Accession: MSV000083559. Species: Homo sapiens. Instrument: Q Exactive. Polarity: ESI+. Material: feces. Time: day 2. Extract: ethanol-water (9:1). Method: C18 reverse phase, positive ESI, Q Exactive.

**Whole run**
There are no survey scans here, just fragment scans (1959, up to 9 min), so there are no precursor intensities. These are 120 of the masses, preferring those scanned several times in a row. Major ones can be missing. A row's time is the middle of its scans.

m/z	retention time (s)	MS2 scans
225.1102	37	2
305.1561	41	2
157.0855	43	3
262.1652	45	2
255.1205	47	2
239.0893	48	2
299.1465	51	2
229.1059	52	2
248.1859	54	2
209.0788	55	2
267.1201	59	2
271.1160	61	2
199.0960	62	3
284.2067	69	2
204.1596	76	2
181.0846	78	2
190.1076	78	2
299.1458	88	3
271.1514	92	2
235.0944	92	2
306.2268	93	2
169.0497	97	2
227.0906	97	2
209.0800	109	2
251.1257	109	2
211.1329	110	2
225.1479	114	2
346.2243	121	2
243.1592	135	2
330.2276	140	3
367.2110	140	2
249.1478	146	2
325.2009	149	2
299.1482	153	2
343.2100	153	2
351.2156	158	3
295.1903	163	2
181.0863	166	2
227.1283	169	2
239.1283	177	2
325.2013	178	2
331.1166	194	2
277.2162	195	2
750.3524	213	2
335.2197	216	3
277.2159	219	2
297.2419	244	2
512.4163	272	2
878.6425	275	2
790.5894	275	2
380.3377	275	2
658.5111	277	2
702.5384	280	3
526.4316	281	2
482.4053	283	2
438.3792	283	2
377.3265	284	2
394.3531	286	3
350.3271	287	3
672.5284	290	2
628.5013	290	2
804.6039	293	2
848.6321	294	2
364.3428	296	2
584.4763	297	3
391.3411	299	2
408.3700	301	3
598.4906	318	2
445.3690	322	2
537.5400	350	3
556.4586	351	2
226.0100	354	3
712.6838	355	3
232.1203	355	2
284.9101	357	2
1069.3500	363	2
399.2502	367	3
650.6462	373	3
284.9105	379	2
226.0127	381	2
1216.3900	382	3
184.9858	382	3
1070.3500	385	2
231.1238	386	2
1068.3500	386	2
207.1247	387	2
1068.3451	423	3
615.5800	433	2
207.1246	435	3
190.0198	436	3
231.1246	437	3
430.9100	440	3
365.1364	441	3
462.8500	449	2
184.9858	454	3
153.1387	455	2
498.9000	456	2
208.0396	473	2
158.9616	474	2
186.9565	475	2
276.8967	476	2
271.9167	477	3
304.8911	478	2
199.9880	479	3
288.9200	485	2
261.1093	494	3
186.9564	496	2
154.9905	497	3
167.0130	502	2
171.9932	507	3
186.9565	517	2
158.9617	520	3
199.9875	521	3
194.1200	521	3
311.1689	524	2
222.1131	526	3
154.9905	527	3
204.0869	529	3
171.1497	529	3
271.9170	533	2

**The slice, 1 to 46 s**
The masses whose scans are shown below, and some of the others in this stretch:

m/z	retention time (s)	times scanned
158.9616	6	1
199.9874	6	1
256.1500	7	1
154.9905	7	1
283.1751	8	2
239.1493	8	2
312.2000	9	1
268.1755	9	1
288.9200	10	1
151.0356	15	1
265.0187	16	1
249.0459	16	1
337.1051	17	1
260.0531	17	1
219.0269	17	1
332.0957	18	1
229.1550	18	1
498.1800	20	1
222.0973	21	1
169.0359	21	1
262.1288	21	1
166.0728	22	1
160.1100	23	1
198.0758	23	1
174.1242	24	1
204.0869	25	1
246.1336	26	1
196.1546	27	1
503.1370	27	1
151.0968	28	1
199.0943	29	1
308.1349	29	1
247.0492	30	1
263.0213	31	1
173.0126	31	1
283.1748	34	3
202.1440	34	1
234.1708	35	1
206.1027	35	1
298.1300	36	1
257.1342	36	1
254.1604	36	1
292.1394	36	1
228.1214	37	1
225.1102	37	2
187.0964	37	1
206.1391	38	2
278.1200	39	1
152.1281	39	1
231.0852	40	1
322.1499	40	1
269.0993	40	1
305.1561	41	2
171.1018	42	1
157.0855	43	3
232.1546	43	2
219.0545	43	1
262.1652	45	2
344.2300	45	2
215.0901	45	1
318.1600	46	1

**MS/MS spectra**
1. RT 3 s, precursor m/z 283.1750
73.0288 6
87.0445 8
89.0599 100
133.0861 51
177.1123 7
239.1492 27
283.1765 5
Putatively Hexaethylene glycol (C12H26O7, [M+H]+): OCCOCCOCCOCCOCCOCCO No standard was run, so an isomer is possible.
Fragment ions: m/z 283.1765 C12H27O7+ (precursor); m/z 239.1492 C10H23O6+ loss of C2H4O; m/z 177.1123 C8H17O4+ (piece *CCOCCOCCOCCO); m/z 133.0861 C6H13O3+ (piece *CCOCCOCCO); m/z 89.0599 C4H9O2+ (piece *CCOCCO); m/z 87.0445 C4H7O2+

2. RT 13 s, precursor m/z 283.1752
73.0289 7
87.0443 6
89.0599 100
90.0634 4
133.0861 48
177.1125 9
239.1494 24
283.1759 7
[M+H]+ of Hexaethylene glycol (C12H26O7); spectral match. O(CCO)CCOCCOCCOCCOCCO.
Fragment ions: m/z 283.1759 C12H27O7+ (precursor); m/z 239.1494 C10H23O6+ loss of C2H4O; m/z 177.1125 C8H17O4+ (piece *CCOCCOCCOCCO); m/z 133.0861 C6H13O3+ (piece *CCOCCOCCO); m/z 89.0599 C4H9O2+ (piece *CCOCCO); m/z 87.0443 C4H7O2+

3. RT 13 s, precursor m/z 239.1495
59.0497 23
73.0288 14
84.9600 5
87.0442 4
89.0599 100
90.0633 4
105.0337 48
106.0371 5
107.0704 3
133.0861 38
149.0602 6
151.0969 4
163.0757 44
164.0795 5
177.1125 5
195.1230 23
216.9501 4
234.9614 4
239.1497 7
The ion is C10H23O6+. May be an in-source fragment. (p = 0.97).
Fragment ions: m/z 239.1497 C10H23O6+ (precursor); m/z 195.1230 C8H19O5+ loss of C2H4O; m/z 177.1125 C8H17O4+ loss of C2H6O2; m/z 151.0969 C6H15O4+ loss of C4H8O2; m/z 133.0861 C6H13O3+; m/z 105.0337 C7H5O+; m/z 89.0599 C4H9O2+; m/z 87.0442 C4H7O2+; m/z 73.0288 C3H5O2+; m/z 59.0497 C3H7O+

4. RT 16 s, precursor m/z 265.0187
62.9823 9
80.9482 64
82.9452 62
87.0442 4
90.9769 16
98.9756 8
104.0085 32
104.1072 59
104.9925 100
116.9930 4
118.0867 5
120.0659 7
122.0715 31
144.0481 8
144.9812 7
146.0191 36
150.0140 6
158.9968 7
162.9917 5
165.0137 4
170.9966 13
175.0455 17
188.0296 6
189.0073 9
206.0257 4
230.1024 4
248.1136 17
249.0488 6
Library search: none. No formula scored well.

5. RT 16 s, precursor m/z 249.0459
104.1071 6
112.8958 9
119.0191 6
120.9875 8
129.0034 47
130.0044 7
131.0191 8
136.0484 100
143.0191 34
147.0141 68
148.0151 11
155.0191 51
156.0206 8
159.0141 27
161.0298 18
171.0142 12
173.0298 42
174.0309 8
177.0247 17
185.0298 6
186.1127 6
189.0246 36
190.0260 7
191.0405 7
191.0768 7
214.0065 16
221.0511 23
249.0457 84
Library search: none. Candidate ion formulas, none certain: C6H9N4O7+, score 0.10. Mass differences fit CO to 221.0511, C2H4O2 to 189.0246.

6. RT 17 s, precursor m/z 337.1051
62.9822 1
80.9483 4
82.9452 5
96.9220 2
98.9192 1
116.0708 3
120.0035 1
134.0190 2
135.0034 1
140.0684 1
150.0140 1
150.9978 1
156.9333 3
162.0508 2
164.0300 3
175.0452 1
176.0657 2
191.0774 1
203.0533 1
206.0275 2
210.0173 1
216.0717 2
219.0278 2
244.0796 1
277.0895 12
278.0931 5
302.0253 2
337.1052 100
Tentative composition C18H18NaO5+. This ion alone may not settle the call.

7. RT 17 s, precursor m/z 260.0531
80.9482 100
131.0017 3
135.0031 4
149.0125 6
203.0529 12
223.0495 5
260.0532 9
Tentative composition C6H15NO8P+. This scan alone may not settle the call. Much of the strong signal is not assigned to this ion.

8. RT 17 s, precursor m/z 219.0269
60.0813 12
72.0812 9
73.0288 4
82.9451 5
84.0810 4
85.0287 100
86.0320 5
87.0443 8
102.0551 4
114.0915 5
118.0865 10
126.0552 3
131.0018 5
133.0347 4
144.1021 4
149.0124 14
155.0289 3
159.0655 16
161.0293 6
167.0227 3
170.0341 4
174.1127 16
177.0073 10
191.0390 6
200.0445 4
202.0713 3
Tentative composition C6H12KO6+. This scan alone may not settle the call. (p = 0.76).
Fragment ions: m/z 87.0443 C4H7O2+; m/z 85.0287 C4H5O2+; m/z 73.0288 C3H5O2+

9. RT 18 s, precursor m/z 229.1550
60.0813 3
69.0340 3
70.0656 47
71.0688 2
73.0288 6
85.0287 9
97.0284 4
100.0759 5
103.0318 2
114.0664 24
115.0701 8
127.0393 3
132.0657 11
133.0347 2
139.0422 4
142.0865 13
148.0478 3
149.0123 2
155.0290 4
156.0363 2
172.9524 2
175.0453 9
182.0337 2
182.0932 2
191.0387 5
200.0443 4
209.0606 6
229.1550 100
Tentative composition C11H21N2O3+. (p = 0.59).
Fragment ions: m/z 229.1550 C11H21N2O3+ (precursor); m/z 142.0865 C7H12NO2+ loss of C4H9NO; m/z 132.0657 C5H10NO3+ loss of C6H11N; m/z 127.0393 C6H7O3+; m/z 100.0759 C5H10NO+; m/z 97.0284 C5H5O2+; m/z 85.0287 C4H5O2+; m/z 73.0288 C3H5O2+; m/z 70.0656 C4H8N+; m/z 69.0340 C4H5O+; m/z 60.0813 C3H10N+

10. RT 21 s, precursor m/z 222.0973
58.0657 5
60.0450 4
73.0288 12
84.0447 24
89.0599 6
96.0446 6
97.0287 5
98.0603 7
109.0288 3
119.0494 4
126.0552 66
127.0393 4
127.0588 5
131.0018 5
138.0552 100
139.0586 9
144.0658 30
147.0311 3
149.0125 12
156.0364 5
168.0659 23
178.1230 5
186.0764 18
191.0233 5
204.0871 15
Neutral formula C8H15NO6 ([M+H]+); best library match N-acetylglucosamine, SMILES CC(=O)NC1C(O)OC(CO)C(O)C1O. The isomer N-Acetyl-D-Mannosamine (CC(O)=NC(C=O)C(O)C(O)C(O)CO) fits about as well.
Fragment ions: m/z 204.0871 C8H14NO5+ loss of H2O; m/z 186.0764 C8H12NO4+ loss of 2 H2O; m/z 168.0659 C8H10NO3+ loss of 3 H2O; m/z 144.0658 C6H10NO3+ loss of C2H6O3; m/z 138.0552 C7H8NO2+; m/z 127.0393 C6H7O3+; m/z 126.0552 C6H8NO2+; m/z 109.0288 C6H5O2+; m/z 98.0603 C5H8NO+; m/z 97.0287 C5H5O2+; m/z 96.0446 C5H6NO+; m/z 84.0447 C4H6NO+; m/z 60.0450 C2H6NO+; m/z 58.0657 C3H8N+

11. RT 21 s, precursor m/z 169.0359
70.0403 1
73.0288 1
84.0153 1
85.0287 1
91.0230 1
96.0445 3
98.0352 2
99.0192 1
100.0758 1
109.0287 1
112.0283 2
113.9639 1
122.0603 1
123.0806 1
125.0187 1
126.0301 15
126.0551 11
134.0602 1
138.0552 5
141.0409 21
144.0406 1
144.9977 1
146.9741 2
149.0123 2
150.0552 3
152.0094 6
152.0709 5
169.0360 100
Tentatively Uric acid, O=c1[nH]c(=O)c2[nH]c(O)nc2[nH]1 (C5H4N4O3, [M+H]+). (p = 0.51).
Ranked candidates for C5H4N4O3 [M+H]+: Uric acid, O=c1[nH]c(=O)c2[nH]c(O)nc2[nH]1: 51%; 2,4-dihydro-1H-pyrazolo[4,3-d]pyrimidine-3,5,7-trione, O=c1[nH]c(=O)c2[nH][nH]c(=O)c2[nH]1: 4%; not listed: 45%
Fragment ions: m/z 169.0360 C5H5N4O3+ (precursor); m/z 141.0409 C4H5N4O2+ loss of CO; m/z 126.0301 C4H4N3O2+ loss of HNCO; m/z 99.0192 C3H3N2O2+ loss of C2H2N2O; m/z 98.0352 C3H4N3O+ loss of C2HNO2; m/z 73.0288 C3H5O2+ loss of C2N4O

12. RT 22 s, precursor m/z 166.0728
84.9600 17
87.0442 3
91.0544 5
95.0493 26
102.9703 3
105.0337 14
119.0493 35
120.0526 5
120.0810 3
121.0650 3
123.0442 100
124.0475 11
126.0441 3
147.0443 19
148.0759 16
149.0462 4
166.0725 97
Tentative composition C6H8N5O+. This spectrum alone may not be enough to confirm it. Much of the strong signal is not assigned to this ion.

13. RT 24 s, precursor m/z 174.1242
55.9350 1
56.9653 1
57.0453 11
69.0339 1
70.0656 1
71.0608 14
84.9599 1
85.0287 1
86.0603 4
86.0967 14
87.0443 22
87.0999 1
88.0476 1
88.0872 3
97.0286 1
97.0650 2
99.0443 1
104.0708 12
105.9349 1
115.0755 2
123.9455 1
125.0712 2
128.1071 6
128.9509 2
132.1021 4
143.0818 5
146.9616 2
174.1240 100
Likely formula C7H15N3O2 ([M+H]+, ion C7H16N3O2+). (p = 0.84).
Ranked candidates for C7H15N3O2 [M+H]+: CN=C(NC)NCCCC(=O)O (in silico): 19%; not listed: 81%
Fragment ions: m/z 174.1240 C7H16N3O2+ (precursor); m/z 143.0818 C6H11N2O2+ loss of CH5N; m/z 132.1021 C6H14NO2+ loss of CH2N2; m/z 125.0712 C6H9N2O+; m/z 115.0755 C6H11O2+ loss of CH5N3; m/z 104.0708 C4H10NO2+ loss of C3H6N2; m/z 97.0650 C6H9O+ loss of CH7N3O; m/z 88.0872 C3H10N3+ loss of C4H6O2; m/z 87.0443 C4H7O2+ loss of C3H9N3; m/z 86.0967 C5H12N+ loss of C2H4N2O2; m/z 86.0603 C4H8NO+ loss of C3H8N2O; m/z 85.0287 C4H5O2+ loss of C3H11N3; m/z 71.0608 C3H7N2+; m/z 69.0339 C4H5O+; m/z 57.0453 C2H5N2+

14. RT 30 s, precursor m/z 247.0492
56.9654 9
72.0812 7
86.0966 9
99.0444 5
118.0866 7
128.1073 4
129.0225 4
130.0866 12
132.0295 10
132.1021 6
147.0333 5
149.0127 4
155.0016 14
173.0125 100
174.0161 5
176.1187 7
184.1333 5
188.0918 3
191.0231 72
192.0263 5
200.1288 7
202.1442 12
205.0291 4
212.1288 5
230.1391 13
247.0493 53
Reads as metal adduct ion. (p = 0.51)

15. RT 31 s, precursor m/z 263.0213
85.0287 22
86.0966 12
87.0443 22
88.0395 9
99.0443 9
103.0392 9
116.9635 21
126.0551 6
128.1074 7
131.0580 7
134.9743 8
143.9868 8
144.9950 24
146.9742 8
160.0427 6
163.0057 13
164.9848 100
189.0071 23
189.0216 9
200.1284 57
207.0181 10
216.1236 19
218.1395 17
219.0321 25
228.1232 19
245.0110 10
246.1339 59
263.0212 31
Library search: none. No formula scored well. Mass differences fit H2O to 245.0110, CO2 to 219.0321, C6H10O4 to 116.9635. By mass alone: 103.0392 C4H7O3+, 87.0443 C4H7O2+, 85.0287 C4H5O2+.

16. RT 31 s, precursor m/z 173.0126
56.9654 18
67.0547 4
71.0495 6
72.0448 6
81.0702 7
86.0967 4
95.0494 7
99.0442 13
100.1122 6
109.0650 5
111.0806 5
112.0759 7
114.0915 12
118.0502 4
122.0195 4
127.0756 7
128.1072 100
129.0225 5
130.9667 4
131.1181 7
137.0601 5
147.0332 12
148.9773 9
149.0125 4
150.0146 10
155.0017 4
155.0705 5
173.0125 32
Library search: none. No formula scored well. By mass alone: 72.0448 C3H6NO+.

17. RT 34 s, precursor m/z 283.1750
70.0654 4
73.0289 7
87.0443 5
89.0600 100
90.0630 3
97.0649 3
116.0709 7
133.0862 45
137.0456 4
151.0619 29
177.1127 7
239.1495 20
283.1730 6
Formula C12H26O7, ion [M+H]+. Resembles Hexaethylene glycol (OCCOCCOCCOCCOCCOCCO) but not peak for peak; possibly an isomer.
Fragment ions: m/z 283.1730 C12H27O7+ (precursor); m/z 239.1495 C10H23O6+ loss of C2H4O; m/z 177.1127 C8H17O4+; m/z 133.0862 C6H13O3+; m/z 89.0600 C4H9O2+; m/z 87.0443 C4H7O2+

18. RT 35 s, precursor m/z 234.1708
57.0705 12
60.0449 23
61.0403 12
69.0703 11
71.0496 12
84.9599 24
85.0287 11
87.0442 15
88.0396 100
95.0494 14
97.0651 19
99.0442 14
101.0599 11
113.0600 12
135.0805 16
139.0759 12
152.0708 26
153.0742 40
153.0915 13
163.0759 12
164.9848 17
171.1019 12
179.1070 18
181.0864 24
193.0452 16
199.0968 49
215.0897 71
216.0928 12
Tentative composition C11H24NO4+. This scan alone may not settle the call.

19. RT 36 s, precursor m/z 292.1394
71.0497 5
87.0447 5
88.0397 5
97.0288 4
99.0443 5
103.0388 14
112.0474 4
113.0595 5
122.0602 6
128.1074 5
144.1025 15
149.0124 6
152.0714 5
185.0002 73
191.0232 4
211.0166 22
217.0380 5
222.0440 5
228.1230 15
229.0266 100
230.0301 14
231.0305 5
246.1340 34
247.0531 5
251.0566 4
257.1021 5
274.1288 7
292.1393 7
Tentative composition C12H22NO7+. This scan alone may not settle the call. Much of the strong signal is not assigned to this ion.

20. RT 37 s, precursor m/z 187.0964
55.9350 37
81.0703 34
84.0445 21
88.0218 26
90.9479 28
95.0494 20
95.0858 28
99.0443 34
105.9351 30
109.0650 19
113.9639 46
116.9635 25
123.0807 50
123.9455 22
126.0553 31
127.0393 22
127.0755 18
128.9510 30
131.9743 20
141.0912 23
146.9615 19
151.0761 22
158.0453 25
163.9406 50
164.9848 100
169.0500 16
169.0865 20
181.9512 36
Likely formula C9H14O4 ([M+H]+, ion C9H15O4+). Much of the strong signal is not assigned to this ion.

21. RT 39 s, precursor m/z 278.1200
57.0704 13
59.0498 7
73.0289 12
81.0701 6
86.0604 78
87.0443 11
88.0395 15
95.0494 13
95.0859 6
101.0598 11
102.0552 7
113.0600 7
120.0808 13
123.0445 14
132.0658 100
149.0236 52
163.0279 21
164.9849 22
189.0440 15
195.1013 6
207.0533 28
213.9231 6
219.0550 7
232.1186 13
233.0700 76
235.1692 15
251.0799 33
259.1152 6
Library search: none. No formula scored well. By mass alone: 120.0808 C8H10N+, 102.0552 C4H8NO2+, 95.0859 C7H11+, 88.0395 C3H6NO2+, 87.0443 C4H7O2+, 86.0604 C4H8NO+, 81.0701 C6H9+, 73.0289 C3H5O2+, 59.0498 C3H7O+, 57.0704 C4H9+.

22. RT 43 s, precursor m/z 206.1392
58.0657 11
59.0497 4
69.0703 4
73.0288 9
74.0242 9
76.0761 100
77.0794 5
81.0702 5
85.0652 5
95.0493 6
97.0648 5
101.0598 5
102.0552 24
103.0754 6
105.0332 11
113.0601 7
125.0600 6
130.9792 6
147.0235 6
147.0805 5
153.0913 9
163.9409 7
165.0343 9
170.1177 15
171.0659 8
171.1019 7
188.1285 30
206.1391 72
The ion is C9H20NO4+. (p = 1.00).
Fragment ions: m/z 206.1391 C9H20NO4+ (precursor); m/z 188.1285 C9H18NO3+ loss of H2O; m/z 171.1019 C9H15O3+ loss of H2O + NH3; m/z 170.1177 C9H16NO2+ loss of 2 H2O; m/z 153.0913 C9H13O2+ loss of 2 H2O + NH3; m/z 125.0600 C7H9O2+; m/z 113.0601 C6H9O2+; m/z 105.0332 C7H5O+; m/z 103.0754 C5H11O2+; m/z 102.0552 C4H8NO2+; m/z 101.0598 C5H9O2+; m/z 97.0648 C6H9O+; m/z 95.0493 C6H7O+; m/z 85.0652 C5H9O+; m/z 81.0702 C6H9+; m/z 76.0761 C3H10NO+; m/z 74.0242 C2H4NO2+; m/z 73.0288 C3H5O2+; m/z 69.0703 C5H9+; m/z 59.0497 C3H7O+; m/z 58.0657 C3H8N+

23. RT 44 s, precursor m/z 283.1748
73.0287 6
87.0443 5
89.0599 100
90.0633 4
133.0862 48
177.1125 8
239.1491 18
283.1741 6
Hexaethylene glycol, C12H26O7, [M+H]+, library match (level 2). SMILES OCCOCCOCCOCCOCCOCCO Stereochemistry is not determined.
Fragment ions: m/z 283.1741 C12H27O7+ (precursor); m/z 239.1491 C10H23O6+ loss of C2H4O; m/z 177.1125 C8H17O4+ (piece *CCOCCOCCOCCO); m/z 133.0862 C6H13O3+ (piece *CCOCCOCCO); m/z 89.0599 C4H9O2+ (piece *CCOCCO); m/z 87.0443 C4H7O2+

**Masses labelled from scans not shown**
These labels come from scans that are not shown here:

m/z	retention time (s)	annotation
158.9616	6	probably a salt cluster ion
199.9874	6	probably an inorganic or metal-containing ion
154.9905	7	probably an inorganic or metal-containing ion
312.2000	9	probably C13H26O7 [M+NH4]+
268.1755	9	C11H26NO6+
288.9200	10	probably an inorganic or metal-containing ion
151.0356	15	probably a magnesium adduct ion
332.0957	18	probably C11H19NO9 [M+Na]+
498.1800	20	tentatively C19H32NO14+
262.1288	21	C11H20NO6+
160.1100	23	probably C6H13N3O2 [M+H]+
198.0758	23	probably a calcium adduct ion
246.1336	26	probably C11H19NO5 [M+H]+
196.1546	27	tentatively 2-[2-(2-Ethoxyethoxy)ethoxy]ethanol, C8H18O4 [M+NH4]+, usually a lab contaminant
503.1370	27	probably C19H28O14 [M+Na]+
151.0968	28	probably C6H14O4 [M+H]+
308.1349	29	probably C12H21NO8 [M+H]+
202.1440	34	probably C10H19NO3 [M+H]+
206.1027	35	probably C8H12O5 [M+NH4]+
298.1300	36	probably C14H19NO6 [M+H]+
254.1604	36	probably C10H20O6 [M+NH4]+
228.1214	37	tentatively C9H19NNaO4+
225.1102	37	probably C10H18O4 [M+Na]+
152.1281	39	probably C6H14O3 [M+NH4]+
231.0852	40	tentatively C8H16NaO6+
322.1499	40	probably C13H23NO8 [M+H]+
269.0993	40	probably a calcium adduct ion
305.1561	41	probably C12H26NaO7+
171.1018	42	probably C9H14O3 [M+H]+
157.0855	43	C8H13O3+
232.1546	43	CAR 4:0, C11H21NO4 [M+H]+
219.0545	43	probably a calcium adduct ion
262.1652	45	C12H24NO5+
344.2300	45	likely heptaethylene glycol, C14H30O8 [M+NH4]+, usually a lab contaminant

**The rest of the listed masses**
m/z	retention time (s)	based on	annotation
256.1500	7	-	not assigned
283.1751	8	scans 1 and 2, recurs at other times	putatively Hexaethylene glycol, C12H26O7 [M+H]+, usually a lab contaminant (perhaps background, or a peak's tail)
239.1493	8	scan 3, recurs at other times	C10H23O6+ (perhaps background, or a peak's tail)
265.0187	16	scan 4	not assigned
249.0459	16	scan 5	not assigned
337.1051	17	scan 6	tentatively C18H18NaO5+
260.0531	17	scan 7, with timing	tentatively C6H15NO8P+ (the spectrum may be mixed), though it may just be [M+K]+ of the molecule that gives 222.0973 (putatively N-acetylglucosamine or an isomer)
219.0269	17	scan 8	tentatively C6H12KO6+
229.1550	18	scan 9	tentatively C11H21N2O3+
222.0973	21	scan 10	putatively N-acetylglucosamine or an isomer, C8H15NO6 [M+H]+
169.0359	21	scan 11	tentatively Uric acid, C5H4N4O3 [M+H]+
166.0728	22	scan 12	tentatively C6H8N5O+ (the spectrum may be mixed)
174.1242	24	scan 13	probably C7H15N3O2 [M+H]+
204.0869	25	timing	probably [M+H-H2O]+ of the molecule that gives 222.0973 (putatively N-acetylglucosamine or an isomer)
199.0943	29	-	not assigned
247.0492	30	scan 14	probably a metal adduct ion
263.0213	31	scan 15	not assigned
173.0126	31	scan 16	not assigned
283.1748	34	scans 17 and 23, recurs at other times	putatively Hexaethylene glycol, C12H26O7 [M+H]+, usually a lab contaminant (perhaps background, or a peak's tail)
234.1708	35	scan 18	tentatively C11H24NO4+
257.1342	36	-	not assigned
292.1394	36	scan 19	tentatively C12H22NO7+ (the spectrum may be mixed)
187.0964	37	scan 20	probably C9H14O4 [M+H]+ (the spectrum may be mixed)
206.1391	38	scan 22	C9H20NO4+
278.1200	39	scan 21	not assigned
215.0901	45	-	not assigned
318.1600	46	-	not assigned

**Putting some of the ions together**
- At 21 s, 2 masses probably come from one molecule, putatively N-acetylglucosamine or an isomer (C8H15NO6): 222.0973 [M+H]+ and 204.0869 [M+H-H2O]+.